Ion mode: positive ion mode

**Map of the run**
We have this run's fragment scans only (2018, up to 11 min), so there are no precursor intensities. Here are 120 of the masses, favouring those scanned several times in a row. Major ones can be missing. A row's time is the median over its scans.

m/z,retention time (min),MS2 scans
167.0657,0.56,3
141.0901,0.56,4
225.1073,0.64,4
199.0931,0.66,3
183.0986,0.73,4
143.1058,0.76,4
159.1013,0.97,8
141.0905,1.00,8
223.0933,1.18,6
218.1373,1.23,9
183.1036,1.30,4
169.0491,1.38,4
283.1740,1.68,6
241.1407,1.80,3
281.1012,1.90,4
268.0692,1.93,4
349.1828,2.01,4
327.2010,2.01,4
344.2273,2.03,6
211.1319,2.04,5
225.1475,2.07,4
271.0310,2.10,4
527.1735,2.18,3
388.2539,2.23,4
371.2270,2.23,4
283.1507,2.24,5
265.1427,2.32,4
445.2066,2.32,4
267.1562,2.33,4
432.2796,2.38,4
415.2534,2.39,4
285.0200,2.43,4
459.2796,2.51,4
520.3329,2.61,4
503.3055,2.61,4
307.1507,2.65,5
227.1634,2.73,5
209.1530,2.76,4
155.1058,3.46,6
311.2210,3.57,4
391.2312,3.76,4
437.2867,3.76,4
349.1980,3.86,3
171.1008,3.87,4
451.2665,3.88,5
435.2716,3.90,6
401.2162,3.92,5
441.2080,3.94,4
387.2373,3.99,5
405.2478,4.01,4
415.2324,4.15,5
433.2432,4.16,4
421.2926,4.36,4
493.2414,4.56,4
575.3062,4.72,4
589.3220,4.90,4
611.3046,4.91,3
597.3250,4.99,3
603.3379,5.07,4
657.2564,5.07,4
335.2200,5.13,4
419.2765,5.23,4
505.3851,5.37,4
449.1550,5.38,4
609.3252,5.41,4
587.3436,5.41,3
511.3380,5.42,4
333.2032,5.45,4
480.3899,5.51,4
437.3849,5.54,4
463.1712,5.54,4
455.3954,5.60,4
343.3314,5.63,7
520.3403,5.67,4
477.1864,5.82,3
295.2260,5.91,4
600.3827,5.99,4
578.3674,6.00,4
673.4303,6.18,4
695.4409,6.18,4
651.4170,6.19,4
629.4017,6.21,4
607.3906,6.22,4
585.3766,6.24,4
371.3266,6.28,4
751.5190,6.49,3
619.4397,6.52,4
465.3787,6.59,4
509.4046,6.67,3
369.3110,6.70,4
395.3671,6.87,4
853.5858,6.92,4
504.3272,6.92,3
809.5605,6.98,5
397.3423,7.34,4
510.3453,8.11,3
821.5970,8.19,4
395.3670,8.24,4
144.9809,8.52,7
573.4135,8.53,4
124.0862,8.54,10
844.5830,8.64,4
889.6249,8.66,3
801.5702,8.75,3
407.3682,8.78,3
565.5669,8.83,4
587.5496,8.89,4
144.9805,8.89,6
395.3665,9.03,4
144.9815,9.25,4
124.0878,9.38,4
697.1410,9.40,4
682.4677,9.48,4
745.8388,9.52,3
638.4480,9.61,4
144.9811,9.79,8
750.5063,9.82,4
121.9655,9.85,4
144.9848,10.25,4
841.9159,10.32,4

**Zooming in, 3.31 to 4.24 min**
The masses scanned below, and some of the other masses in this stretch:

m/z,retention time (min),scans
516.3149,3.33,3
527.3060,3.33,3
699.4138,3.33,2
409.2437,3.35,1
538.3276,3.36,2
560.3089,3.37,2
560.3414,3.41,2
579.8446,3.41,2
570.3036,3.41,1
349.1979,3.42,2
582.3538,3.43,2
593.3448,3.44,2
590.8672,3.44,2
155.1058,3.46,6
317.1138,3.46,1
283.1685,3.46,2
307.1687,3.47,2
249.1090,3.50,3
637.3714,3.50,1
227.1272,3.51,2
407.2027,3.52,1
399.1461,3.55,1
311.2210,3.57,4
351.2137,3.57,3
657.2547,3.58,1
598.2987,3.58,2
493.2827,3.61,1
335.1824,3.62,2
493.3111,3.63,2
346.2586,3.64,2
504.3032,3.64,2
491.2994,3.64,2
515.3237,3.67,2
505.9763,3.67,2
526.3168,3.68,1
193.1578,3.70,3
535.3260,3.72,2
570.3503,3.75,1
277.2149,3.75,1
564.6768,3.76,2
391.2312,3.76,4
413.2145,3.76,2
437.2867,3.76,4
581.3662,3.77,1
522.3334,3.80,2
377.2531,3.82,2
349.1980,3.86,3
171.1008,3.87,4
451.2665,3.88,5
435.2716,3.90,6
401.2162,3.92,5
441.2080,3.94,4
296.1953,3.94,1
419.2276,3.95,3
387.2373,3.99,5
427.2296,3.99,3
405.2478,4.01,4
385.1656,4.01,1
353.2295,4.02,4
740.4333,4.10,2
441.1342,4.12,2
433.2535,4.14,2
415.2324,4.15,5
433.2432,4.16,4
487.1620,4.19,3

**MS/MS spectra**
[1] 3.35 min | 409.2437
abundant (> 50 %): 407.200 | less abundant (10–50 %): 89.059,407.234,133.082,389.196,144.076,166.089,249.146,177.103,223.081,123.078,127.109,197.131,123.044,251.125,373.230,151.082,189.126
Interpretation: Best ion formula, uncertain: C19H37O9+. This scan alone may not settle the call. Much of the strong signal is not assigned to this ion.

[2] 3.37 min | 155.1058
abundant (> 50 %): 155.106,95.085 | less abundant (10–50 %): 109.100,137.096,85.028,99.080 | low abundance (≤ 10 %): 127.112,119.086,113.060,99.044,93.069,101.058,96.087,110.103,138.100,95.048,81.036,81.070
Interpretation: Likely formula C9H14O2 ([M+H]+, ion C9H15O2+).
Candidates for C9H14O2 [M+H]+, with the chance of each:
  0.07 5-pent-1-enyloxolan-2-one, CCCC=CC1CCC(=O)O1
  0.04 5-(3-methylbut-1-enyl)oxolan-2-one, CC(C)C=CC1CCC(=O)O1
  0.89 none of these
Annotated peaks:
  155.106 C9H15O2+ precursor
  137.096 C9H13O+ (loss of H2O)
  127.112 C8H15O+ (loss of CO)
  119.086 C9H11+ (loss of 2 H2O)
  113.060 C6H9O2+ (loss of C3H6)
  99.080 C6H11O+ (loss of C3H4O)
  99.044 C5H7O2+ (loss of C4H8)
  95.085 C7H11+ (loss of C2H4O2)
  95.048 C6H7O+ (loss of C3H8O)
  85.028 C4H5O2+ (loss of C5H10)
  81.070 C6H9+ (loss of C3H6O2)

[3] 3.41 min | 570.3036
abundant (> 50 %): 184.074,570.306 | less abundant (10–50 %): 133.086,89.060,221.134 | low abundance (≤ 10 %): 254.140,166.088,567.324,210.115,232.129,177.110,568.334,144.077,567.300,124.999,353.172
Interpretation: Low-mass fragments fit 144.077 C5H10N3O2+, 133.086 C6H13O3+, 89.060 C4H9O2+. Possible markers: 133.086 (polyethylene glycol unit).

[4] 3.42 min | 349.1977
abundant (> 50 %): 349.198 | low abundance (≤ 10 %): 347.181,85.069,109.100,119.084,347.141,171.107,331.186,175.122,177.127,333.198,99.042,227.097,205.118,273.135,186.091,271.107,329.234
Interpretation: Losses from the precursor: H2O to 331.186.

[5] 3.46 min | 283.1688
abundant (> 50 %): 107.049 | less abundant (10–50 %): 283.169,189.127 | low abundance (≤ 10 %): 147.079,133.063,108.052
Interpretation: The ion is C19H23O2+.
Candidates for C19H24O3 [M+H-H2O]+, with the chance of each:
  0.10 Centrolobol, Oc1ccc(CCCCC(O)CCc2ccc(O)cc2)cc1
  0.90 none of these
Annotated peaks:
  283.169 C19H23O2+ precursor
  189.127 C13H17O+ (loss of C6H6O)
  107.049 C7H7O+

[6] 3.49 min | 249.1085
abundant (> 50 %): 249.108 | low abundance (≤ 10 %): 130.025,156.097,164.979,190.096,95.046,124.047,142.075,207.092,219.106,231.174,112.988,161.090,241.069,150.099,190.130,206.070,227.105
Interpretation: Best ion formula, uncertain: C12H18NaO4+. This scan alone may not settle the call.

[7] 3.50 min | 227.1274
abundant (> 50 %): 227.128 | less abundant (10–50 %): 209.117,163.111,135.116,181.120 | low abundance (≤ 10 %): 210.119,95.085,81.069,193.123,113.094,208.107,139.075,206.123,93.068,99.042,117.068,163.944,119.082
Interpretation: The ion is C12H19O4+.
Annotated peaks:
  227.128 C12H19O4+ precursor
  209.117 C12H17O3+ (loss of H2O)
  163.111 C11H15O+ (loss of CH2O2 + H2O)
  139.075 C8H11O2+ (loss of C4H8O2)
  135.116 C10H15+ (loss of C2H4O4)
  95.085 C7H11+
  81.069 C6H9+

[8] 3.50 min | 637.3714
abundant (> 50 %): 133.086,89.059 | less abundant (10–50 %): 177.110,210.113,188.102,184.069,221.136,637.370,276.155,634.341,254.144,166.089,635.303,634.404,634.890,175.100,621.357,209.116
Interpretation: Low-mass fragments fit 133.086 C6H13O3+, 89.059 C4H9O2+. Possible markers: 133.086 (polyethylene glycol unit), 89.059 (polyethylene glycol unit).

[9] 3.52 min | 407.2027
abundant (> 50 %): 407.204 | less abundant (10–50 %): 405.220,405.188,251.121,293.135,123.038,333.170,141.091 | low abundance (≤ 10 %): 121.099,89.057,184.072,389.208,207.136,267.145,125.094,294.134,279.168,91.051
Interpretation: Low-mass fragments fit 141.091 C8H13O2+.

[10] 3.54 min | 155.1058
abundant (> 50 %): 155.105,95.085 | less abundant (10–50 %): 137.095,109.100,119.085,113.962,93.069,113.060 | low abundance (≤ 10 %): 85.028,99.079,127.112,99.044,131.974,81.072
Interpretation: Likely formula C9H14O2 ([M+H]+, ion C9H15O2+).
Candidates for C9H14O2 [M+H]+, with the chance of each:
  0.14 5-pent-1-enyloxolan-2-one, CCCC=CC1CCC(=O)O1
  0.04 5-(3-methylbut-1-enyl)oxolan-2-one, CC(C)C=CC1CCC(=O)O1
  0.82 none of these
Annotated peaks:
  155.105 C9H15O2+ precursor
  137.095 C9H13O+ (loss of H2O)
  127.112 C8H15O+ (loss of CO)
  119.085 C9H11+ (loss of 2 H2O)
  113.060 C6H9O2+ (loss of C3H6)
  109.100 C8H13+ (loss of CH2O2)
  99.079 C6H11O+ (loss of C3H4O)
  99.044 C5H7O2+ (loss of C4H8)
  95.085 C7H11+ (loss of C2H4O2)
  93.069 C7H9+ (loss of C2H6O2)
  85.028 C4H5O2+ (loss of C5H10)

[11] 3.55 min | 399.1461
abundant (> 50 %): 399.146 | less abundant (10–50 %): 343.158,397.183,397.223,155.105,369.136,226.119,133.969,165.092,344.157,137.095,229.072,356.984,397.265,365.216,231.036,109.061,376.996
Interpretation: Losses from the precursor: CH2O to 369.136.

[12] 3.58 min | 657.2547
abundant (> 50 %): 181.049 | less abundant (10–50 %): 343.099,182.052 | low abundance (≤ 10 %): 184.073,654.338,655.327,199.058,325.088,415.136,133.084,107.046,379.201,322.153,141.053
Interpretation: Best ion formula, uncertain: C34H41O13+. This scan alone may not settle the call.
Annotated peaks:
  415.136 C22H23O8+
  181.049 C9H9O4+

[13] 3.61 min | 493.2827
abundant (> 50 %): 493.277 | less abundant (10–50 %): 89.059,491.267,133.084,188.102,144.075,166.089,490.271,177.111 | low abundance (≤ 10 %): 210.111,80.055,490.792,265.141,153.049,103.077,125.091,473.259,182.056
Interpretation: Low-mass fragments fit 89.059 C4H9O2+. Possible markers: 89.059 (polyethylene glycol unit).

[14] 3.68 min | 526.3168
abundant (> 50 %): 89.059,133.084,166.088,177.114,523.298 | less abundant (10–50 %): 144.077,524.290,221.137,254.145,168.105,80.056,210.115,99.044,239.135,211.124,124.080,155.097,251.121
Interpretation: Low-mass fragments fit 99.044 C5H7O2+, 89.059 C4H9O2+. Possible markers: 89.059 (polyethylene glycol unit).

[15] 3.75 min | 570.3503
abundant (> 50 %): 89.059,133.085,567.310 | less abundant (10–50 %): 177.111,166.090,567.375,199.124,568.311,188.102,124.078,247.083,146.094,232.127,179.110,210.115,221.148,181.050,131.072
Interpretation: Low-mass fragments fit 89.059 C4H9O2+. Possible markers: 89.059 (polyethylene glycol unit).

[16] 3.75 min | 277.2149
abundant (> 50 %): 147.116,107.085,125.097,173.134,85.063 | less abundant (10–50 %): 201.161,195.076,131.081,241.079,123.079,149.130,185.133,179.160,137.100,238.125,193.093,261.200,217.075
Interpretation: Low-mass fragments fit 147.116 C11H15+, 107.085 C8H11+.

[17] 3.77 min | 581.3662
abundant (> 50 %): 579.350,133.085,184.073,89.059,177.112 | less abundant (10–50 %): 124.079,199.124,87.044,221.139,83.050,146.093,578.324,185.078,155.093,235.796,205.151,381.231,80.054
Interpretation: Low-mass fragments fit 89.059 C4H9O2+, 87.044 C4H7O2+. Possible markers: 89.059 (polyethylene glycol unit).

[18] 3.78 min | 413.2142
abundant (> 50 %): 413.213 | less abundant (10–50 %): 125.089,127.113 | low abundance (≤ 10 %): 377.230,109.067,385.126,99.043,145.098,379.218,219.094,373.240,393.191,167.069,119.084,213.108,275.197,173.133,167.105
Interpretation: Best ion formula, uncertain: C19H34NaO8+.

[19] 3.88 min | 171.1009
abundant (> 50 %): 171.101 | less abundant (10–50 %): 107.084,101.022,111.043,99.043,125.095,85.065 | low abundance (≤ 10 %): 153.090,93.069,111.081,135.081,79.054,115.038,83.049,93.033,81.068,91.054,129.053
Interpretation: Likely formula C9H14O3 ([M+H]+, ion C9H15O3+).
Annotated peaks:
  171.101 C9H15O3+ precursor
  153.090 C9H13O2+ (loss of H2O)
  125.095 C8H13O+ (loss of CH2O2)
  115.038 C5H7O3+ (loss of C4H8)
  111.081 C7H11O+ (loss of C2H4O2)
  111.043 C6H7O2+ (loss of C3H8O)
  107.084 C8H11+ (loss of CH2O2 + H2O)
  101.022 C4H5O3+ (loss of C5H10)
  99.043 C5H7O2+ (loss of C4H8O)
  93.033 C6H5O+
  91.054 C7H7+
  85.065 C5H9O+ (loss of C4H6O2)
  83.049 C5H7O+ (loss of C4H8O2)
  79.054 C6H7+ (loss of C3H8O3)

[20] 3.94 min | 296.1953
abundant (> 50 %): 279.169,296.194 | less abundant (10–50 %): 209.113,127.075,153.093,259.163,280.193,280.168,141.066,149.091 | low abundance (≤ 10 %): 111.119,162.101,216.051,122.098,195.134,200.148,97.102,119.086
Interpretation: Losses from the precursor: NH3 to 279.169. Low-mass fragments fit 127.075 C7H11O2+.

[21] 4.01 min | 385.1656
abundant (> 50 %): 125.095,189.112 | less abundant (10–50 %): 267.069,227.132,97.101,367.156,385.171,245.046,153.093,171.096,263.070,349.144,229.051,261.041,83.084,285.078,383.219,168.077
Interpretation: Losses from the precursor: 2 H2O to 349.144. Low-mass fragments fit 97.101 C7H13+.

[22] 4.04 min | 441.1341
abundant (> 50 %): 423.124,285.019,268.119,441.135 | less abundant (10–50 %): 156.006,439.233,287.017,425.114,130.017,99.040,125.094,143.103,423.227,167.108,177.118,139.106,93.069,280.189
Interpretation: Losses from the precursor: H2O to 423.124.

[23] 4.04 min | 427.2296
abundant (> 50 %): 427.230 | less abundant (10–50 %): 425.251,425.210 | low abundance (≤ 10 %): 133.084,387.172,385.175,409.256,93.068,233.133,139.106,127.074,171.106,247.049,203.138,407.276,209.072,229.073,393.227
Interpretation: Best ion formula, uncertain: C20H36NaO8+. This scan alone may not settle the call.

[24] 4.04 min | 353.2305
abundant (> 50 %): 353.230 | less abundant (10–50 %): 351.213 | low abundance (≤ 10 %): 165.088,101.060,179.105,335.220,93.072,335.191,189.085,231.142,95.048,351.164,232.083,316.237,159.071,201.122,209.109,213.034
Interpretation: Best ion formula, uncertain: C20H33O5+. This scan alone may not settle the call.

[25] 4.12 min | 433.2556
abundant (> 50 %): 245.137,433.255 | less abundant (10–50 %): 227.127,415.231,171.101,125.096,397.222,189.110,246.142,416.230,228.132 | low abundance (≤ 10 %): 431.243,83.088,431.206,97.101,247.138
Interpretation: Low-mass fragments fit 171.101 C9H15O3+, 125.096 C8H13O+, 97.101 C7H13+.

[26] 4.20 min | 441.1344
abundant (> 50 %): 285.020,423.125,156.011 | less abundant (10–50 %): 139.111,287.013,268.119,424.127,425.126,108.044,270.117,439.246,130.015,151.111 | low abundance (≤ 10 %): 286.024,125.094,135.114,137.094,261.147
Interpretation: Best ion formula, uncertain: C19H26ClN4O4S+.
Annotated peaks:
  423.125 C19H24ClN4O3S+ (loss of H2O)
  287.013 C12H12ClO4S+
  285.020 C10H10ClN4O2S+
  156.011 C6H6NO2S+
  151.111 C10H15O+
  139.111 C9H15O+
  108.044 C6H6NO+

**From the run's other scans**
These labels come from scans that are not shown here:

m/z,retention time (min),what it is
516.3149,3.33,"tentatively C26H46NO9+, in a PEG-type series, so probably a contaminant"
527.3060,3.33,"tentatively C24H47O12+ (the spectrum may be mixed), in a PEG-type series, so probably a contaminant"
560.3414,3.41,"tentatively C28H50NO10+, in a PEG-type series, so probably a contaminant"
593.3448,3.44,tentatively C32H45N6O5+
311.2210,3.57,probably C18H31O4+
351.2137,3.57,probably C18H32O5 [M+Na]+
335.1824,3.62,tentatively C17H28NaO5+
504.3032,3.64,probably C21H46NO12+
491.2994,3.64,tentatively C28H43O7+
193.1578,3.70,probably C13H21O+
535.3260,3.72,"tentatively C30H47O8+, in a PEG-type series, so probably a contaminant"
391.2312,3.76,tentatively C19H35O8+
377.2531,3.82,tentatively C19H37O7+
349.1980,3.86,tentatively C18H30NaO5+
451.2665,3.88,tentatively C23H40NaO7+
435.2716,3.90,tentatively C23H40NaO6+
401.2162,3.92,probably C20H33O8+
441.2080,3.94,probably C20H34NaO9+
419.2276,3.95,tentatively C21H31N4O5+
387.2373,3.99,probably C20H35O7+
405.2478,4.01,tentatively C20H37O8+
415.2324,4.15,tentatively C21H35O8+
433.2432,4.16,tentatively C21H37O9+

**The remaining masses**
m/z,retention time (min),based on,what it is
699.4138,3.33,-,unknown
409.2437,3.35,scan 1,tentatively C19H37O9+ (the spectrum may be mixed)
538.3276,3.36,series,"likely a PEG-type polymer or detergent, in a series 44.026 Da apart in neutral mass"
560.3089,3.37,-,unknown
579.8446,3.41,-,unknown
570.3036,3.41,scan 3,unknown
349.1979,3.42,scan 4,unknown
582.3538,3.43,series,"likely a PEG-type polymer or detergent, in a series 44.026 Da apart in neutral mass"
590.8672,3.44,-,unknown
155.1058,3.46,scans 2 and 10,probably C9H14O2 [M+H]+
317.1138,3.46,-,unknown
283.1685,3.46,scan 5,C19H23O2+
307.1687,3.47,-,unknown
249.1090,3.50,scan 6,tentatively C12H18NaO4+
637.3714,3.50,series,"likely a PEG-type polymer or detergent, in a series 44.026 Da apart in neutral mass"
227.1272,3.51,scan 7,C12H19O4+
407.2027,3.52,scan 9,unknown
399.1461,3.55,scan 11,unknown
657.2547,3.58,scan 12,tentatively C34H41O13+
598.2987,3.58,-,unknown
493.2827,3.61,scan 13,unknown
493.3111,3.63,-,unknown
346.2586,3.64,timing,probably [M+NH4]+ of the molecule that gives 351.2137 (C18H32O5)
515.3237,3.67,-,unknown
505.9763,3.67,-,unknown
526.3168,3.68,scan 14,unknown
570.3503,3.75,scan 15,unknown
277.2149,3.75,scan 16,unknown
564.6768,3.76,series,"likely a PEG-type polymer or detergent, in a series 44.026 Da apart in neutral mass"
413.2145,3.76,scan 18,tentatively C19H34NaO8+
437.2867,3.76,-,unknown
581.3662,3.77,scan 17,unknown
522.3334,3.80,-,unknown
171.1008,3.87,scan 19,probably C9H14O3 [M+H]+
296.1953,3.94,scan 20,unknown
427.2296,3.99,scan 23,tentatively C20H36NaO8+
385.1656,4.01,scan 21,unknown
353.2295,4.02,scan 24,tentatively C20H33O5+
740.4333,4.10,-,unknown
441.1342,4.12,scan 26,tentatively C19H26ClN4O4S+
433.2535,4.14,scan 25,unknown
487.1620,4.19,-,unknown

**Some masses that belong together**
- At 3.57 min, 2 masses probably come from one molecule, C18H32O5: 351.2137 [M+Na]+ and 346.2586 [M+NH4]+.